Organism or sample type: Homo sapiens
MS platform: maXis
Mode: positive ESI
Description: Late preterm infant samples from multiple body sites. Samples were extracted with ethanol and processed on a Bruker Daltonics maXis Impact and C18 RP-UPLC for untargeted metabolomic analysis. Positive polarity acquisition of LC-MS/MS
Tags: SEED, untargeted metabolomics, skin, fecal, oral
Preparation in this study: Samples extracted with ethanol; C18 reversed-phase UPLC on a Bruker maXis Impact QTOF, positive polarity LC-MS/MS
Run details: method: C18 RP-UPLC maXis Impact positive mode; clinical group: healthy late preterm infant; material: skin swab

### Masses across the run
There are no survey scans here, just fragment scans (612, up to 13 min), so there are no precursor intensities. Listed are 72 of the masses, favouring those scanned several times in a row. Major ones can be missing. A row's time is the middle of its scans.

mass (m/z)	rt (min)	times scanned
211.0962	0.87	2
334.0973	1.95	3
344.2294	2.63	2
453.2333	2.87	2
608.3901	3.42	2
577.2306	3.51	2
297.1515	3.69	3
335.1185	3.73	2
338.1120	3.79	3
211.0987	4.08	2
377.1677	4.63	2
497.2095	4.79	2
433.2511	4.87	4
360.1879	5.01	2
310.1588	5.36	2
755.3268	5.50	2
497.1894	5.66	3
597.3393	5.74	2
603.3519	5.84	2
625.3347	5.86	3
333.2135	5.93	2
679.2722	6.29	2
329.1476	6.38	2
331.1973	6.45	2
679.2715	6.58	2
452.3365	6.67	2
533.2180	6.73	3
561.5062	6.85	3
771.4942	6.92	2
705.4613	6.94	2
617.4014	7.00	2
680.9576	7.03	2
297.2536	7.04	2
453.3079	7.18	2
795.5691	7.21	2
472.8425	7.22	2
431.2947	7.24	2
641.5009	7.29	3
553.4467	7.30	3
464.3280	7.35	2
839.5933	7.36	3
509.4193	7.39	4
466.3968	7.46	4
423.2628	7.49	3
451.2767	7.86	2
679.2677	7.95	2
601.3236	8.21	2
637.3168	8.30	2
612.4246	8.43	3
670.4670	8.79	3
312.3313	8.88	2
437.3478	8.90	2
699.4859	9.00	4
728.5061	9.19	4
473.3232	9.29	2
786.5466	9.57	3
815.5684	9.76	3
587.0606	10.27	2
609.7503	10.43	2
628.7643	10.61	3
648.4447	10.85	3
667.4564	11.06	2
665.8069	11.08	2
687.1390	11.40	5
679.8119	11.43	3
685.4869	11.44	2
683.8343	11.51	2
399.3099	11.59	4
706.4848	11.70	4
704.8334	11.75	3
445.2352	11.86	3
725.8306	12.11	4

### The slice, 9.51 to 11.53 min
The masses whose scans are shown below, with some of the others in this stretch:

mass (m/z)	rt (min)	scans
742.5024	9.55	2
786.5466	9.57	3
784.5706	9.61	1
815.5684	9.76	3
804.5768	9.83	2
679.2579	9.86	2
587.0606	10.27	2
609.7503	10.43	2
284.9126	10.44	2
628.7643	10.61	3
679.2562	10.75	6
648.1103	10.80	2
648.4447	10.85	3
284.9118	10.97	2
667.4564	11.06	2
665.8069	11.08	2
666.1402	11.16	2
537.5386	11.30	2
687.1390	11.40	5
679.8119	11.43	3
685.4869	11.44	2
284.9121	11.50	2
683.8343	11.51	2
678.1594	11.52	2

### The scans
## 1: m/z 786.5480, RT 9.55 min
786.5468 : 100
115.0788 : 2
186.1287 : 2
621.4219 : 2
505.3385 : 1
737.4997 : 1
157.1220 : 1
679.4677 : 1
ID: Best ion formula, uncertain: C44H78NNaO7P+. This ion alone may not settle the call. Estimated probability 0.67.
Peak assignments: 786.5468 C44H78NNaO7P+ (precursor); 186.1287 C13H16N+; 157.1220 C9H17O2+

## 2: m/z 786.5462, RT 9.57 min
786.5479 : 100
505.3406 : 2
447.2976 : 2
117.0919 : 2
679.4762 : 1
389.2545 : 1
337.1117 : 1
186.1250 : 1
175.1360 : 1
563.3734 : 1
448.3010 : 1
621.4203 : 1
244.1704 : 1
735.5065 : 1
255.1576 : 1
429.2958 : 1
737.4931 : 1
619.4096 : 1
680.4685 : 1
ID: Tentatively the lipid PC O-36:6 (C44H78NO7P, [M+Na]+). This ion alone may not settle the call. Estimated probability 0.68.
Peak assignments: 786.5479 C44H78NNaO7P+ (precursor); 447.2976 C25H45NaO3P+; 186.1250 C11H17NNa+; 117.0919 C6H13O2+

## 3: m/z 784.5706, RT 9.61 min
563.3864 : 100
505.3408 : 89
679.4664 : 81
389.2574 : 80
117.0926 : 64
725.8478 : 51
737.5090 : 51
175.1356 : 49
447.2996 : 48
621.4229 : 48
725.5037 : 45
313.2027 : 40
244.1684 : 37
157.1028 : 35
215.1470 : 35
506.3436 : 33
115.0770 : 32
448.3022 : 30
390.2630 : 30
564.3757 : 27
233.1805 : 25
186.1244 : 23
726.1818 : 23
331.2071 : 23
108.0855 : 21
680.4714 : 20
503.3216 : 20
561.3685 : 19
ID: [M]+ of C44H83NO6PS; a weak lead is arachidonoyl monothiophosphatidylcholine, CCCCCC=CCC=CCC=CCC=CCCCC(=O)SC(COCCCCCCCCCCCCCCCC)COP(=O)(O)OCC[N+](C)(C)C or something close to it. A better scan would help confirm this. Estimated probability 0.50.
Peak assignments: 725.5037 C41H74O6PS+ loss of C3H9N; 561.3685 C30H58O5PS+; 447.2996 C27H44O3P+; 244.1684 C16H22NO+; 215.1470 C12H23OS+; 157.1028 C12H13+; 117.0926 C6H13O2+; 115.0770 C6H11O2+
Chance of each structure for C44H83NO6PS [M]+: arachidonoyl monothiophosphatidylcholine, CCCCCC=CCC=CCC=CCC=CCCCC(=O)SC(COCCCCCCCCCCCCCCCC)COP(=O)(O)OCC[N+](C)(C)C (0.27); none of these (0.73)

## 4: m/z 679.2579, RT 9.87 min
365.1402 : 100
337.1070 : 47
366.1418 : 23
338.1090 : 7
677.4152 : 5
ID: Formula candidates: C33H43O15+ 0.24; C40H39O10+ 0.12.

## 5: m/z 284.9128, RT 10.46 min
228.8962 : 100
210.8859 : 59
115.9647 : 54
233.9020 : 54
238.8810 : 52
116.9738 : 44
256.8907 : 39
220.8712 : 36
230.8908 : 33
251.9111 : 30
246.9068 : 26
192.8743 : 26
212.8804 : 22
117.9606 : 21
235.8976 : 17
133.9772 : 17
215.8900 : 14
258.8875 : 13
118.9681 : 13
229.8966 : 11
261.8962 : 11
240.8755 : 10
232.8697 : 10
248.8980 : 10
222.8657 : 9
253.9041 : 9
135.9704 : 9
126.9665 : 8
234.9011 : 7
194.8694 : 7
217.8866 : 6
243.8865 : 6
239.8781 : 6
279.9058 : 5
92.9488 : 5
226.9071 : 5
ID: Reads as inorganic or metal-containing ion. Estimated probability 0.80.

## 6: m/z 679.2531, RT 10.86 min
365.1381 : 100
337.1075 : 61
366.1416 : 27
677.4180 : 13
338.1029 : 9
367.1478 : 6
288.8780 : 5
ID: Formula candidates: C40H39O10+ 0.29.

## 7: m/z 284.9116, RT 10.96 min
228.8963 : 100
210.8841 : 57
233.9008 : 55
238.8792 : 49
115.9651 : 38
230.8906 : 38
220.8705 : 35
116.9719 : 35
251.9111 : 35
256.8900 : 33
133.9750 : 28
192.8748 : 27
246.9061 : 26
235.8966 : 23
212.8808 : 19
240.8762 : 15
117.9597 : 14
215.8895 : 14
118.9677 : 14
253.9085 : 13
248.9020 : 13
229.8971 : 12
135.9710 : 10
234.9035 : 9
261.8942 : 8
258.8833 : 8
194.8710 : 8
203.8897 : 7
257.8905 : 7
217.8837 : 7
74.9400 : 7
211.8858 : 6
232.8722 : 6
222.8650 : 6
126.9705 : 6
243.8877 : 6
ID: Reads as inorganic or metal-containing ion. Estimated probability 0.80.

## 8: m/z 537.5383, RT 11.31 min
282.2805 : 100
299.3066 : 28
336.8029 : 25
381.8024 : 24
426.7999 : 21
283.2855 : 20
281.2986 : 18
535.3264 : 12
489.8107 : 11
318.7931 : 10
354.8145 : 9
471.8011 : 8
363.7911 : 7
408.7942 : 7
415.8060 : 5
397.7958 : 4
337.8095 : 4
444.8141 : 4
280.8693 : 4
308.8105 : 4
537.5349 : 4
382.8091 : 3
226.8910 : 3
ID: [M+H]+ of C34H68N2O2; a weak lead is N-[2-(hexadecanoylamino)ethyl]hexadecanamide, CCCCCCCCCCCCCCCC(=O)NCCNC(=O)CCCCCCCCCCCCCCC or something close to it. Estimated probability 0.65.
Peak assignments: 537.5349 C34H69N2O2+ (precursor); 299.3066 C18H39N2O+; 282.2805 C18H36NO+; 281.2986 C18H37N2+

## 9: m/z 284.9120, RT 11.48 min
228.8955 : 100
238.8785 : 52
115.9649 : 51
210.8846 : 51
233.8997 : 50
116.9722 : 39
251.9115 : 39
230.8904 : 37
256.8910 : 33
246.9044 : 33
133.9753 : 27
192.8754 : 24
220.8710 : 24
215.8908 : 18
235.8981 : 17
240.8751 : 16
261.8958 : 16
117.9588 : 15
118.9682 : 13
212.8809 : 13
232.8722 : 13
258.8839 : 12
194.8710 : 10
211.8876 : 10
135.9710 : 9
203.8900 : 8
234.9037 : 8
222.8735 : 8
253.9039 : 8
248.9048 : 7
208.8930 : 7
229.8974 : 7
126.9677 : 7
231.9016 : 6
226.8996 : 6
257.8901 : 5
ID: Reads as inorganic or metal-containing ion. Estimated probability 0.80.

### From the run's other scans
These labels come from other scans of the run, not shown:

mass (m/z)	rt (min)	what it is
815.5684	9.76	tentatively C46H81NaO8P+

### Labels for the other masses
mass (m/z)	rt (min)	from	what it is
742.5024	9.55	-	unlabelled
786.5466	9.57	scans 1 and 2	tentatively PC O-36:6, C44H78NO7P [M+Na]+
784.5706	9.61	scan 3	tentatively arachidonoyl monothiophosphatidylcholine or an isomer, C44H83NO6PS [M]+
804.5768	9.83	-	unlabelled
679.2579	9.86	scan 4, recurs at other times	unlabelled (perhaps background, or a peak's tail)
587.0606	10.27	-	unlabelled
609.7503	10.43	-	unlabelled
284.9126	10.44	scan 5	probably an inorganic or metal-containing ion
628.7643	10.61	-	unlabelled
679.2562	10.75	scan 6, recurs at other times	unlabelled (perhaps background, or a peak's tail)
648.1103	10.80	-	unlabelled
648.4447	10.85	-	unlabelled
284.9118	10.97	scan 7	probably an inorganic or metal-containing ion
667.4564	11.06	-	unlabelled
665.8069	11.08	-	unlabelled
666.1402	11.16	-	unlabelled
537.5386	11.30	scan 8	tentatively N-[2-(hexadecanoylamino)ethyl]hexadecanamide or an isomer, C34H68N2O2 [M+H]+, usually a lab contaminant
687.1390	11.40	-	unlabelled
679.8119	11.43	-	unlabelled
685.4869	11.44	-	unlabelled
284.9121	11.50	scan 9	probably an inorganic or metal-containing ion
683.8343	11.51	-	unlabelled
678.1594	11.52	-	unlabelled